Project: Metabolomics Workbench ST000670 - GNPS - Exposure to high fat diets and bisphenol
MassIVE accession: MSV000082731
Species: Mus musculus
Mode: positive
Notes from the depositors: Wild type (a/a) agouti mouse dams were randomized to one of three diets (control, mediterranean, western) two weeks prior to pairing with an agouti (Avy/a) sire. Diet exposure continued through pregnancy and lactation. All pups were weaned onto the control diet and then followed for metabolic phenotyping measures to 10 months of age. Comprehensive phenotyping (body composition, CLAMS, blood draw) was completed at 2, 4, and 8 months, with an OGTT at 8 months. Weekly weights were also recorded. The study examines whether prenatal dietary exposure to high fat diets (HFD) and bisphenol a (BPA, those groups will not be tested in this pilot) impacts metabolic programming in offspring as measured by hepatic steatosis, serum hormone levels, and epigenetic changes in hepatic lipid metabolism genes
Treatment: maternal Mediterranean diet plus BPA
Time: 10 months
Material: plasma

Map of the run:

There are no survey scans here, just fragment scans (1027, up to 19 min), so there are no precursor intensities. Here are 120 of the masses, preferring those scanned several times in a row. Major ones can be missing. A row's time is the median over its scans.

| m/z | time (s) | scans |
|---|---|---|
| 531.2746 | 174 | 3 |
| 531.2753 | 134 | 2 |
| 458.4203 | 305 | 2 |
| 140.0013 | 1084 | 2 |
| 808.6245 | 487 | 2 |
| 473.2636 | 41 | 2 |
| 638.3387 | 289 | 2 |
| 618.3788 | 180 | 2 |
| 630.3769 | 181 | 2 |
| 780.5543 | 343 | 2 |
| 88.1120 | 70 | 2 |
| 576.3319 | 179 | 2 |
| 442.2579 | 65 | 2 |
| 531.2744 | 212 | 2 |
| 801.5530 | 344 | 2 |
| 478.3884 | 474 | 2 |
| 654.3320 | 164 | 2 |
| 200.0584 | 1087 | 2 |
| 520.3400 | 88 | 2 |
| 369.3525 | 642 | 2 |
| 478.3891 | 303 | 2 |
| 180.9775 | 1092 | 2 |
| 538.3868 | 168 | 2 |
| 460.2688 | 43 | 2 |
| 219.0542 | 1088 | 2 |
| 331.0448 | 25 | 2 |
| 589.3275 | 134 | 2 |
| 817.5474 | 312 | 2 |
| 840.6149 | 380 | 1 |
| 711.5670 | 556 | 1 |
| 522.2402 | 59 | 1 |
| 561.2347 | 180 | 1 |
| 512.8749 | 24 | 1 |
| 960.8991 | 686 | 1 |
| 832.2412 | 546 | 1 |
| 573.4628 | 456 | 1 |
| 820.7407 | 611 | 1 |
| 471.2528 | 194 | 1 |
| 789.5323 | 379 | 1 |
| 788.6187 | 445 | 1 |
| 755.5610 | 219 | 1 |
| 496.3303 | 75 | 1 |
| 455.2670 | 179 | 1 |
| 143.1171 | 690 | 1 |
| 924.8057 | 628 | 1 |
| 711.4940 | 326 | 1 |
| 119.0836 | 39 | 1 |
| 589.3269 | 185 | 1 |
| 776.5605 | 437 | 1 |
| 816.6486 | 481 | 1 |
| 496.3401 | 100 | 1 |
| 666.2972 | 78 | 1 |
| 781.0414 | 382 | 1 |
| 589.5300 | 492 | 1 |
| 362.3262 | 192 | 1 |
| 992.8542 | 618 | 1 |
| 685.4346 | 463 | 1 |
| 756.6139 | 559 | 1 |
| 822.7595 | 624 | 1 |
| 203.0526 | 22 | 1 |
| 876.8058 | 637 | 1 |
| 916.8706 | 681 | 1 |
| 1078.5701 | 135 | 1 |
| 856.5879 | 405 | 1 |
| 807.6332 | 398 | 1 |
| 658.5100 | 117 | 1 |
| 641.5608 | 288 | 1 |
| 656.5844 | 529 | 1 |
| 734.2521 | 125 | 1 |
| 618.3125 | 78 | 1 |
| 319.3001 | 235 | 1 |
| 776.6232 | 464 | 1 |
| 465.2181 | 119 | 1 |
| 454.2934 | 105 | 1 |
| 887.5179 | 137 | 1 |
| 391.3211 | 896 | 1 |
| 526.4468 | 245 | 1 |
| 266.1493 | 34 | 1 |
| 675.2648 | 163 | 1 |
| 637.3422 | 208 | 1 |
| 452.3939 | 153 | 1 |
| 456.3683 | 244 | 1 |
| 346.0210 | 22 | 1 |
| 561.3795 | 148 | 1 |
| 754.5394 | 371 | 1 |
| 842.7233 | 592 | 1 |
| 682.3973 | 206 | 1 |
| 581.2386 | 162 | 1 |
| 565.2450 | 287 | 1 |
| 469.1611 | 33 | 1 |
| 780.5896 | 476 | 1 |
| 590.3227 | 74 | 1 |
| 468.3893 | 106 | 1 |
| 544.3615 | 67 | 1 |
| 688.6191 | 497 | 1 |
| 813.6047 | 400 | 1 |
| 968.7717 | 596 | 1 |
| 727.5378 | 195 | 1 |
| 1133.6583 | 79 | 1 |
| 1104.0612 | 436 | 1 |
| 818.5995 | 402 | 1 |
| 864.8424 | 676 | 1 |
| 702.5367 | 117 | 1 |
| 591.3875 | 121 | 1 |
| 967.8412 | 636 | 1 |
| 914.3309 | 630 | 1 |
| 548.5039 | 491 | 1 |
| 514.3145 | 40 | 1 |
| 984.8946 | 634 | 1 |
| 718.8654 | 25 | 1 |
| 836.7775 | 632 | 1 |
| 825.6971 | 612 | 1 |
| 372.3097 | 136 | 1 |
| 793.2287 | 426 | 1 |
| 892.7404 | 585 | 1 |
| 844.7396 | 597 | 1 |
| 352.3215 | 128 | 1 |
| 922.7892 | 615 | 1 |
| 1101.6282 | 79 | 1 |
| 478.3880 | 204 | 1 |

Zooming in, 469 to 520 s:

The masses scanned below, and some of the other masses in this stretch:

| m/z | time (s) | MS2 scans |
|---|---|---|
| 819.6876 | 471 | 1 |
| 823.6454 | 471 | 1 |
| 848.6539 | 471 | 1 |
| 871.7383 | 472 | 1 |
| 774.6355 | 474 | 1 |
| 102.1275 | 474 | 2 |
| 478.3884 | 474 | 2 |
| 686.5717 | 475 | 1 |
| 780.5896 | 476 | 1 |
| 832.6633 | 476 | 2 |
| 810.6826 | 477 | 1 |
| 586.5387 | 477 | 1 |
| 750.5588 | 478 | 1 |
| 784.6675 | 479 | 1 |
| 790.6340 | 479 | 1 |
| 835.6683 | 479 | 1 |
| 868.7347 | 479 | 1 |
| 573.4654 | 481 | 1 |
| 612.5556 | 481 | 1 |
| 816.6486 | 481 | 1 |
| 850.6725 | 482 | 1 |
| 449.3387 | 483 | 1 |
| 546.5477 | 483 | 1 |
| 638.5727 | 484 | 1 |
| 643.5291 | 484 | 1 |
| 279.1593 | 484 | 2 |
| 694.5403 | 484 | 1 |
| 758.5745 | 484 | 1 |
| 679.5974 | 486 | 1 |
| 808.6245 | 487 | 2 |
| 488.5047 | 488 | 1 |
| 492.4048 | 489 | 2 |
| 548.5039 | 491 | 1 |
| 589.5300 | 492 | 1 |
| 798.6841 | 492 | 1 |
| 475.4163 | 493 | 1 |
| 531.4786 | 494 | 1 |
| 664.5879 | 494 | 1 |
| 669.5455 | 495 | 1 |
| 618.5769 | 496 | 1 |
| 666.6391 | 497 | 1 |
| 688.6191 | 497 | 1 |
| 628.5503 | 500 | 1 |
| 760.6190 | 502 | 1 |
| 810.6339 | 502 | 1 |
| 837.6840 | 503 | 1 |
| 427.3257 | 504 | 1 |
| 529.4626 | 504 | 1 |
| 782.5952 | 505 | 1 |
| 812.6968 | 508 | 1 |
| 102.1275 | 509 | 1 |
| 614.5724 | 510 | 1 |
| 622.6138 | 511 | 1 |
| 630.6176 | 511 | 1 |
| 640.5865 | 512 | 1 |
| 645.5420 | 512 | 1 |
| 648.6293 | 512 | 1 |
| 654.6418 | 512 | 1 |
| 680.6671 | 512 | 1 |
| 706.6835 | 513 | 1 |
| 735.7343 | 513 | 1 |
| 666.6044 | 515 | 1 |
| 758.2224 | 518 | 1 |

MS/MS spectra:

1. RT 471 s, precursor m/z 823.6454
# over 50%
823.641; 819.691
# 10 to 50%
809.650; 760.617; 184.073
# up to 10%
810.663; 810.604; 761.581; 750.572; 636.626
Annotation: Ion formula probably C48H89NO7P+. What was isolated is the M+1 isotope of that ion.

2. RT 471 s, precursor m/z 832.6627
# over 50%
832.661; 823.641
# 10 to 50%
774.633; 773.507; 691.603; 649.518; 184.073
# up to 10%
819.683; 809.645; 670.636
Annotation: Ion formula probably C50H91NO6P+. This ion alone may not settle the call.

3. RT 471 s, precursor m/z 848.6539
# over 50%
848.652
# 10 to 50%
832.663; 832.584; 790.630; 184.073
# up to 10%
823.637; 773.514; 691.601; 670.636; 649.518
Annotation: Level 3: PC O-42:6 | C50H90NO7P | [M+H]+.
Fragment ions: 848.652 C50H91NO7P+ (precursor); 649.518 C36H74O7P+ (C14H17N lost); 184.073 C5H15NO4P+

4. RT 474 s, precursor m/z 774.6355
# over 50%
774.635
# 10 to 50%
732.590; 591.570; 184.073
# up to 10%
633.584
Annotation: Probably PC O-36:1, C44H88NO7P, as [M+H]+. (p = 0.83).
Fragment ions: 774.635 C44H89NO7P+ (precursor); 732.590 C41H83NO7P+ (C3H6 lost); 633.584 C41H77O4+; 591.570 C39H75O3+ (C5H14NO4P lost); 184.073 C5H15NO4P+

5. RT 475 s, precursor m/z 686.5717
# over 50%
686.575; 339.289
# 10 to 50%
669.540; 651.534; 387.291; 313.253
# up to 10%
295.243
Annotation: Level 3: DG 18:1_22:5 | C43H72O5 | [M+NH4]+.
Fragment ions: 686.575 C43H76NO5+ (precursor); 669.540 C43H73O5+ (NH3 lost); 651.534 C43H71O4+ (H2O + NH3 lost); 387.291 C25H39O3+; 339.289 C21H39O3+; 313.253 C22H33O+; 295.243 C22H31+

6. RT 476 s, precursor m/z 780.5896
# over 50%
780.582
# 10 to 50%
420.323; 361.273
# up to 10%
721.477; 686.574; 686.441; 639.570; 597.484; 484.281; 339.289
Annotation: Ion C45H83NO7P+, likely [M+H]+ of C45H82NO7P; structure open. (p = 0.98).
Fragment ions: 780.582 C45H83NO7P+ (precursor); 639.570 C43H75O3+ (C2H8NO4P lost); 484.281 C25H43NO6P+; 361.273 C23H37O3+; 339.289 C21H39O3+

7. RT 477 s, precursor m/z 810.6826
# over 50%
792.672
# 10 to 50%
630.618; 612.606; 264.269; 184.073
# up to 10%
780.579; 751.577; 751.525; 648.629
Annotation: A weak lead: HexCer 42:2;O2, C48H91NO8, [M+H]+. (p = 0.55).
Fragment ions: 792.672 C48H90NO7+ (H2O lost); 648.629 C42H82NO3+ (C6H10O5 lost); 630.618 C42H80NO2+ (C6H12O6 lost); 612.606 C42H78NO+ (C6H14O7 lost); 264.269 C18H34N+

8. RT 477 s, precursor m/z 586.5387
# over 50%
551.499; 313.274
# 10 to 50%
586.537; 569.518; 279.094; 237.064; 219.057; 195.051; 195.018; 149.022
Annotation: Ion formula probably C35H72NO5+. (p = 0.85). Likely class: Glycerolipids.
Fragment ions: 586.537 C35H72NO5+ (precursor); 569.518 C35H69O5+ (NH3 lost); 551.499 C35H67O4+ (H2O + NH3 lost); 313.274 C19H37O3+

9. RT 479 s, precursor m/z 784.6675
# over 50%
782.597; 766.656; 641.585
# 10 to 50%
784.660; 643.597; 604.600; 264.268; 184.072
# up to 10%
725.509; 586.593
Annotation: Ion formula C46H90NO8+; adduct and structure open. (p = 0.91).
Fragment ions: 784.660 C46H90NO8+ (precursor); 766.656 C46H88NO7+ (H2O lost); 643.597 C43H79O3+; 641.585 C43H77O3+; 604.600 C40H78NO2+ (C6H12O6 lost); 586.593 C40H76NO+ (C6H14O7 lost); 264.268 C18H34N+

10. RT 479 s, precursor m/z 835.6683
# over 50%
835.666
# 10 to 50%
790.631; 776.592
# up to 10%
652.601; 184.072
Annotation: Ion C47H93N2NaO6P+, likely [M+Na]+ of C47H93N2O6P; structure open. (p = 0.81). Likely class: Sphingolipids.
Fragment ions: 835.666 C47H93N2NaO6P+ (precursor); 776.592 C44H84NNaO6P+ (C3H9N lost)

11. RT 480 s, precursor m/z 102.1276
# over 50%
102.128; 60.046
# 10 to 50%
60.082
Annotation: Ion C6H16N+, likely [M+H]+ of C6H15N; structure open.

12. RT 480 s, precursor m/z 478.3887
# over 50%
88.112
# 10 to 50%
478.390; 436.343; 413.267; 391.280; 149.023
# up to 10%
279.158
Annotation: Ion formula probably C29H52NO4+. A better scan would help confirm this. (p = 0.88).
Fragment ions: 478.390 C29H52NO4+ (precursor); 436.343 C26H46NO4+ (C3H6 lost); 279.158 C16H23O4+ (C13H29N lost); 149.023 C8H5O3+; 88.112 C5H14N+

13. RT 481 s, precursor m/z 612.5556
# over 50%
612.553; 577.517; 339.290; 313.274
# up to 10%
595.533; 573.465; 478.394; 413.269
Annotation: Fragments are those of a diacylglycerol. Mass fits DG 16:0_18:1, C37H70O5, as [M+NH4]+.
Fragment ions: 612.553 C37H74NO5+ (precursor); 595.533 C37H71O5+ (NH3 lost); 577.517 C37H69O4+ (H2O + NH3 lost); 339.290 C21H39O3+; 313.274 C19H37O3+

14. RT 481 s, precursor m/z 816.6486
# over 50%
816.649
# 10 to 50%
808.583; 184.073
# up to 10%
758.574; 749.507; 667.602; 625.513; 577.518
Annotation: phosphatidylcholine; PC 38:1; C46H90NO8P; [M+H]+. Sum composition; the individual chains are not resolved.
Fragment ions: 816.649 C46H91NO8P+ (precursor); 667.602 C45H79O3+; 625.513 C34H74O7P+ (C12H17NO lost); 184.073 C5H15NO4P+

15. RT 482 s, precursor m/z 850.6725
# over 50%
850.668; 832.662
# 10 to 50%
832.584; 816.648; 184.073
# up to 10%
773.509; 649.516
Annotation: Ion C50H93NO7P+, likely [M+H]+ of C50H92NO7P; structure open. (p = 0.78).
Fragment ions: 850.668 C50H93NO7P+ (precursor); 832.662 C50H91NO6P+ (H2O lost); 649.516 C36H74O7P+; 184.073 C5H15NO4P+

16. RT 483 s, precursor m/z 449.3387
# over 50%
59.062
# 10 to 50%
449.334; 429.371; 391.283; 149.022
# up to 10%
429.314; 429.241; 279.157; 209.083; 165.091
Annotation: Tentative formulas, best first: C26H45N2O4+, score 0.54. The first would be C26H44N2O4 as [M+H]+. If C26H45N2O4+: assigned product ions: 391.283 C24H39O4+, 279.157 C16H23O4+, 165.091 C10H13O2+, 149.022 C8H5O3+, 59.062 C2H7N2+. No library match.

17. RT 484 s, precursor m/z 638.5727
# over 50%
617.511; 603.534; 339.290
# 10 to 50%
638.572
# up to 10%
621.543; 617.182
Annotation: Fragments are those of a diacylglycerol. Mass fits DG 18:1_18:1, C39H72O5, as [M+NH4]+.
Fragment ions: 638.572 C39H76NO5+ (precursor); 621.543 C39H73O5+ (NH3 lost); 603.534 C39H71O4+ (H2O + NH3 lost); 339.290 C21H39O3+

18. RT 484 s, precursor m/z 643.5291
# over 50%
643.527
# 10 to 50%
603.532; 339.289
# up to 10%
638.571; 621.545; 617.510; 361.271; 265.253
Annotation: Comes out with scan 17, and together they fit one molecule, C39H72O5, as [M+NH4]+ there and [M+Na]+ here. The ion is then C39H72NaO5+.

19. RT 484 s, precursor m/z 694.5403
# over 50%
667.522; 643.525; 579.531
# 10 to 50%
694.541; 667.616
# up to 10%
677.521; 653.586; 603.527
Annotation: Ion formula probably C37H77NO8P+.

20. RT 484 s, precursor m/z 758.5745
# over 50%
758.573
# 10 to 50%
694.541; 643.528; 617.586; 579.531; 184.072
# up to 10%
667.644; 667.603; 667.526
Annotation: Probably PC 34:2, C42H80NO8P, as [M+H]+. A better scan would help confirm this. (p = 0.73).
Fragment ions: 758.573 C42H81NO8P+ (precursor); 694.541 C37H77NO8P+ (C5H4 lost); 667.526 C36H76O8P+ (C6H5N lost); 643.528 C41H71O5+; 617.586 C41H77O3+ (CH4NO5P lost); 184.072 C5H15NO4P+

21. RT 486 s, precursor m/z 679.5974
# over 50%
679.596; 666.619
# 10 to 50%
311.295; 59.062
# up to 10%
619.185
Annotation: Likely inorganic or metal-containing ion. A better scan would help confirm this. (p = 0.78)

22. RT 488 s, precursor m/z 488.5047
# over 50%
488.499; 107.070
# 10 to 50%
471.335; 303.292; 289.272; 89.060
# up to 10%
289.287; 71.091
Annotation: Ion C30H66NO3+, likely [M+NH4]+ of C30H62O3; structure open. (p = 0.87).
Chance of each structure for C30H62O3 [M+NH4]+: 1-[2-(2-tridecoxyethoxy)ethoxy]tridecane, CCCCCCCCCCCCCOCCOCCOCCCCCCCCCCCCC (0.22); 1-[2-(2-dodecoxyethoxy)ethoxy]tetradecane, CCCCCCCCCCCCCCOCCOCCOCCCCCCCCCCCC (0.09); CCCCCCCCCCCCCCCCCCCCCCCCCCOCCOCCO (in silico) (0.04); none of these (0.65)
Fragment ions: 488.499 C30H66NO3+ (precursor); 303.292 C18H39O3+ (C12H27N lost); 289.272 C17H37O3+ (C13H29N lost); 107.070 C4H11O3+

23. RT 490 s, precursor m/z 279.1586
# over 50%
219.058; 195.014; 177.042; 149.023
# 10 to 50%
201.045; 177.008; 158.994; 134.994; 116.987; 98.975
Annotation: Ion formula C16H23O4+; adduct and structure open. Possibly formed in the source. Some main peaks are unassigned, so the spectrum may be mixed.

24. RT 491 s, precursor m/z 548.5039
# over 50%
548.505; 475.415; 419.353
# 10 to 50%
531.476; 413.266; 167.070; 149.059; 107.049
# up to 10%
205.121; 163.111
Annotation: [M+NH4]+ of C35H62O3; probably Irganox 1076, CCCCCCCCCCCCCCCCCCOC(=O)CCc1cc(C(C)(C)C)c(O)c(C(C)(C)C)c1 or a near isomer. (p = 0.77).
Fragment ions: 548.505 C35H66NO3+ (precursor); 531.476 C35H63O3+ (NH3 lost); 475.415 C31H55O3+ (C4H11N lost); 419.353 C27H47O3+ (C8H19N lost); 167.070 C9H11O3+; 163.111 C11H15O+; 149.059 C9H9O2+; 107.049 C7H7O+

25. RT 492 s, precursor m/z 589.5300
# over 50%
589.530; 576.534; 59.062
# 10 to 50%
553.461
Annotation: Ion formula C37H69N2O3+; adduct and structure open. This ion alone may not settle the call. Some main peaks are unassigned, so the spectrum may be mixed.

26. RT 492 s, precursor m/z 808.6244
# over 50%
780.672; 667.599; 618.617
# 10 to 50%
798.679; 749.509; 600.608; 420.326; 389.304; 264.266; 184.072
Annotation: Ion formula C47H87NO7P+; adduct and structure open. A better scan would help confirm this. (p = 0.94).
Fragment ions: 667.599 C45H79O3+ (C2H8NO4P lost); 618.617 C41H80NO2+ (C6H7O5P lost); 600.608 C41H78NO+; 389.304 C25H41O3+; 264.266 C18H34N+; 184.072 C5H15NO4P+

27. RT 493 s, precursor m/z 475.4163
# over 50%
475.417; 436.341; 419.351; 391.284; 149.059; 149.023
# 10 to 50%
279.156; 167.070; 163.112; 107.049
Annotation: Ion formula C31H55O3+; adduct and structure open.

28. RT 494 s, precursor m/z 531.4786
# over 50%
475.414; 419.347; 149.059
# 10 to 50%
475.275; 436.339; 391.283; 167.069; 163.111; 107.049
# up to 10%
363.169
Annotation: Elutes with scan 24, and the two masses fit one molecule, C35H62O3, as [M+NH4]+ there and [M+H]+ here. So this ion is probably C35H63O3+.

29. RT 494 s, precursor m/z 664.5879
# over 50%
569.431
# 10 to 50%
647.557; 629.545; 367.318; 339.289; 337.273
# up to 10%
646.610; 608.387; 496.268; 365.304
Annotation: Ion formula C41H78NO5+; adduct and structure open.

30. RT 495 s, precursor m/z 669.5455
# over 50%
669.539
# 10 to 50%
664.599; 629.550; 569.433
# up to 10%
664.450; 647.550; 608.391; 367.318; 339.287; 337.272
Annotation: Ion formula C41H74NaO5+; adduct and structure open.

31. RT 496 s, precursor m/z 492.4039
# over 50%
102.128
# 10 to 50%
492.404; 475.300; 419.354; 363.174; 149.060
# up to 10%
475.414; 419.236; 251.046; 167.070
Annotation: Ion formula probably C30H54NO4+. (p = 0.73).
Fragment ions: 492.404 C30H54NO4+ (precursor); 419.354 C27H47O3+ (C3H7NO lost); 167.070 C9H11O3+; 149.060 C9H9O2+; 102.128 C6H16N+

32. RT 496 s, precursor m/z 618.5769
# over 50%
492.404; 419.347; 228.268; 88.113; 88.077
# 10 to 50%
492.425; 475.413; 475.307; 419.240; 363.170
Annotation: Small ions: 88.113 C5H14N+, 88.077 C4H10NO+. No formula scored well. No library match.

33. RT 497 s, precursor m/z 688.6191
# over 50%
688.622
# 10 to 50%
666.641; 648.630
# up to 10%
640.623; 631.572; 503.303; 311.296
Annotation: Ion formula C42H83NNaO4+; adduct and structure open. This ion alone may not settle the call.

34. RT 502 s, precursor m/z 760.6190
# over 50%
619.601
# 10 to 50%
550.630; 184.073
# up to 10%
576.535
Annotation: Ion formula probably C43H87NO7P+. (p = 0.82). Likely class: Glycerophospholipids.
Fragment ions: 619.601 C41H79O3+ (C2H8NO4P lost); 576.535 C37H70NO3+; 550.630 C38H80N+; 184.073 C5H15NO4P+

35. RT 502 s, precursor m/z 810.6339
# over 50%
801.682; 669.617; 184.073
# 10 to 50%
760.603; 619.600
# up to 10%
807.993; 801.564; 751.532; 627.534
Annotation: Ion formula probably C47H89NO7P+. A better scan would help confirm this. (p = 0.82).
Fragment ions: 669.617 C45H81O3+ (C2H8NO4P lost); 627.534 C41H71O4+; 619.600 C41H79O3+ (C6H10NO4P lost); 184.073 C5H15NO4P+

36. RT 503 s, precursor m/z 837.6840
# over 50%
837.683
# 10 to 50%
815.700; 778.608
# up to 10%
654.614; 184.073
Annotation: Ion formula probably C47H95N2NaO6P+. (p = 0.82).
Fragment ions: 837.683 C47H95N2NaO6P+ (precursor); 778.608 C44H86NNaO6P+ (C3H9N lost)

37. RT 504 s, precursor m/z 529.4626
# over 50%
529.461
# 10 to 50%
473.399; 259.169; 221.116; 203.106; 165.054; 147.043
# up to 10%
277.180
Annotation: Tentatively CCCCCCCCCCCCCCCCCCOC(=O)C=Cc1cc(C(C)(C)C)c(O)c(C(C)(C)C)c1 or a related isomer (C35H60O3, [M+H]+). (p = 0.69).
Fragment ions: 529.461 C35H61O3+ (precursor); 473.399 C31H53O3+ (C4H8 lost); 277.180 C17H25O3+; 259.169 C17H23O2+; 221.116 C13H17O3+; 203.106 C13H15O2+; 165.054 C9H9O3+; 147.043 C9H7O2+

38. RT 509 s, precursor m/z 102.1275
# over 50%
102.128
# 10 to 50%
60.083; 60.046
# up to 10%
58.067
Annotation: Ion formula probably C6H16N+.

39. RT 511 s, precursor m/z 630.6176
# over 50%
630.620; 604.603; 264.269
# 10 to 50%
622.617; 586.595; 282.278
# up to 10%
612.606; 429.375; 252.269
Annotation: Ion formula probably C42H80NO2+. A better scan would help confirm this. (p = 0.77).
Fragment ions: 630.620 C42H80NO2+ (precursor); 612.606 C42H78NO+ (H2O lost); 604.603 C40H78NO2+ (C2H2 lost); 586.595 C40H76NO+ (C2H4O lost); 282.278 C18H36NO+; 264.269 C18H34N+; 252.269 C17H34N+

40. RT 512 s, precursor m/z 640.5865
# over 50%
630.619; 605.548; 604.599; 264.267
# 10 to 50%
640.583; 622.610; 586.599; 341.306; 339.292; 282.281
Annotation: Ion formula C39H78NO5+; adduct and structure open. (p = 1.00).
Fragment ions: 640.583 C39H78NO5+ (precursor); 605.548 C39H73O4+ (H2O + NH3 lost); 341.306 C21H41O3+; 282.281 C18H36NO+; 264.267 C18H34N+

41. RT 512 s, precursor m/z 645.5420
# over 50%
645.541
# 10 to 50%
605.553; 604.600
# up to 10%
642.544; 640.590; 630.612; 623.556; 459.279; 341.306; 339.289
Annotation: Ion C39H74NaO5+, likely [M+Na]+ of C39H74O5; structure open.

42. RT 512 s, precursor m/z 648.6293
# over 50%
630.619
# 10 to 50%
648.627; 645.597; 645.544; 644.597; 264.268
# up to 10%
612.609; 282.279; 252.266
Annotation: Cer 18:1;O2/24:1, C42H81NO3, [M+H]+; ceramide by its class-specific fragments. Double-bond positions are not determined.
Fragment ions: 648.627 C42H82NO3+ (precursor); 630.619 C42H80NO2+ (H2O lost); 612.609 C42H78NO+ (2 H2O lost); 282.279 C18H36NO+; 264.268 C18H34N+

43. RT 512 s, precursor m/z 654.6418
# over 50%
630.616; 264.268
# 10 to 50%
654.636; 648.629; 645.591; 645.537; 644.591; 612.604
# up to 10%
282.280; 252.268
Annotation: Ion formula C41H84NO4+; adduct and structure open. A better scan would help confirm this. Some main peaks are unassigned, so the spectrum may be mixed.

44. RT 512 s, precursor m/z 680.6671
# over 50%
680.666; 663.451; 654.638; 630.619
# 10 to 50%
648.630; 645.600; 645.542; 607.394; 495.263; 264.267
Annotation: Likely inorganic or metal-containing ion. A better scan would help confirm this. (p = 0.77)

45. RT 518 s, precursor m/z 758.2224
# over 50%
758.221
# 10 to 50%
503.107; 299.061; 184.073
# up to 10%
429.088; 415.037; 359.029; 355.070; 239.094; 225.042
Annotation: Likely siloxane background ion. (p = 0.95)

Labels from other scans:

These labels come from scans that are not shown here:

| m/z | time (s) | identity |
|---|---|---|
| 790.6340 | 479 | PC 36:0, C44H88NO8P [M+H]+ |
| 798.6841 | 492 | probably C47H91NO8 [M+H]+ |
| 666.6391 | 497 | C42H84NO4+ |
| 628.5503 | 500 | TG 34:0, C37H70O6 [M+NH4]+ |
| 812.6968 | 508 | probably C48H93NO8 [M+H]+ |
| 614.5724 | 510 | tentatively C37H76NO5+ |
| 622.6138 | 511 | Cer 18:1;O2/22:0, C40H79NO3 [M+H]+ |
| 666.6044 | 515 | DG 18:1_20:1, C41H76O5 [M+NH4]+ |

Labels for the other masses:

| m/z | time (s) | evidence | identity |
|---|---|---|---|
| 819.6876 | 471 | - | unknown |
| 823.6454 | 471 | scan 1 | perhaps an isotope peak of C48H89NO7P+ |
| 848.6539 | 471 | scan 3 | PC O-42:6, C50H90NO7P [M+H]+ |
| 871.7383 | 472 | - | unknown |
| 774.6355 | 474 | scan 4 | likely PC O-36:1, C44H88NO7P [M+H]+ |
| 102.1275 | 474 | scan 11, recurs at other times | probably C6H15N [M+H]+ (perhaps background, or a peak's tail) |
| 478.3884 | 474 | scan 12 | tentatively C29H52NO4+ |
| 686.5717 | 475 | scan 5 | DG 18:1_22:5, C43H72O5 [M+NH4]+ |
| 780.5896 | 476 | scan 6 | probably C45H82NO7P [M+H]+ |
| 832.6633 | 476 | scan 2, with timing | tentatively C50H91NO6P+, though it may just be [M+Na]+ of the molecule that gives 810.6826 (tentatively HexCer 42:2;O2) |
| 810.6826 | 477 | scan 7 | tentatively HexCer 42:2;O2, C48H91NO8 [M+H]+ |
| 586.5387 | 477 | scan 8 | tentatively C35H72NO5+ |
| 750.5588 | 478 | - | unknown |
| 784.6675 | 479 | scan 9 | C46H90NO8+ |
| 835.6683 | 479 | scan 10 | probably C47H93N2O6P [M+Na]+ |
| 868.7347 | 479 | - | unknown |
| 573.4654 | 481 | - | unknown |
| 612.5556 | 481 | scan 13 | DG 16:0_18:1, C37H70O5 [M+NH4]+ |
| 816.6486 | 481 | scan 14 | PC 38:1, C46H90NO8P [M+H]+ |
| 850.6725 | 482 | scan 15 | probably C50H92NO7P [M+H]+ |
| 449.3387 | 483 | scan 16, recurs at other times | unknown (perhaps background, or a peak's tail) |
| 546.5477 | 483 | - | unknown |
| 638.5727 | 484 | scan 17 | DG 18:1_18:1, C39H72O5 [M+NH4]+ |
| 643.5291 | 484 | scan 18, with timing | probably [M+Na]+ of the molecule that gives 638.5727 (DG 18:1_18:1) |
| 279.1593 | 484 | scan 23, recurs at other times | probably C16H23O4+ (the spectrum may be mixed) (perhaps background, or a peak's tail) |
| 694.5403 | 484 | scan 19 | tentatively C37H77NO8P+ |
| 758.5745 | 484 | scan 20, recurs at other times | likely PC 34:2, C42H80NO8P [M+H]+ (perhaps background, or a peak's tail) |
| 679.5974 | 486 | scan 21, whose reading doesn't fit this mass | unknown |
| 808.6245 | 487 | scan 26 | probably C47H87NO7P+ |
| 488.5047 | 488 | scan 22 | probably C30H62O3 [M+NH4]+ |
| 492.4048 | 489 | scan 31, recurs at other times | tentatively C30H54NO4+ (perhaps background, or a peak's tail) |
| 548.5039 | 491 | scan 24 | likely Irganox 1076 or an isomer, C35H62O3 [M+NH4]+, usually a lab contaminant |
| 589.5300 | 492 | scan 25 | probably C37H69N2O3+ (the spectrum may be mixed) |
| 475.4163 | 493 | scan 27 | probably C31H55O3+ |
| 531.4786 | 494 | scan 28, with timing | probably [M+H]+ of the molecule that gives 548.5039 (likely Irganox 1076 or an isomer), usually a lab contaminant |
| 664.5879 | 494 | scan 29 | probably C41H78NO5+ |
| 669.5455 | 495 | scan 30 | probably C41H74NaO5+ |
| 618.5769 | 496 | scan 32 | unknown |
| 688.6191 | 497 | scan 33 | probably C42H83NNaO4+ |
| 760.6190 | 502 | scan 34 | tentatively C43H87NO7P+ |
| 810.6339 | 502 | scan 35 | tentatively C47H89NO7P+ |
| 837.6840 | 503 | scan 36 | tentatively C47H95N2NaO6P+ |
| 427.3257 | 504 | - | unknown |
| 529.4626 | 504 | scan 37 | tentatively CCCCCCCCCCCCCCCCCCOC(=O)C=Cc1cc(C(C)(C)C)c(O)c(C(C)(C)C)c1 or an isomer, C35H60O3 [M+H]+, usually a lab contaminant |
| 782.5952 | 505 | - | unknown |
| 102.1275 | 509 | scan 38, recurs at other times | tentatively C6H16N+ (perhaps background, or a peak's tail) |
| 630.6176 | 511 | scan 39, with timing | probably [M+H-H2O]+ of the molecule that gives 648.6293 (Cer 18:1;O2/24:1) |
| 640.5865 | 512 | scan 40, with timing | probably [M+NH4]+ of the molecule that gives 645.5420 (C39H74O5) |
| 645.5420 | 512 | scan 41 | probably C39H74O5 [M+Na]+ |
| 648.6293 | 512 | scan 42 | Cer 18:1;O2/24:1, C42H81NO3 [M+H]+ |
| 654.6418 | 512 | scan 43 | probably C41H84NO4+ (the spectrum may be mixed) |
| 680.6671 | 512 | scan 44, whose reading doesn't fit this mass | unknown |
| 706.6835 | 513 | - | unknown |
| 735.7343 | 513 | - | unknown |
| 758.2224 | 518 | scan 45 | probably a siloxane background ion |

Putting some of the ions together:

- At 484 s, 2 masses probably come from one molecule, DG 18:1_18:1 (C39H72O5): 638.5727 [M+NH4]+ and 643.5291 [M+Na]+.
- At 491 s, 2 masses probably come from one molecule, likely Irganox 1076 or an isomer (C35H62O3), usually a lab contaminant: 548.5039 [M+NH4]+ and 531.4786 [M+H]+.
- At 512 s, 2 masses probably come from one molecule, C39H74O5: 645.5420 [M+Na]+ and 640.5865 [M+NH4]+.
- At 512 s, 2 masses probably come from one molecule, Cer 18:1;O2/24:1 (C42H81NO3): 648.6293 [M+H]+ and 630.6176 [M+H-H2O]+.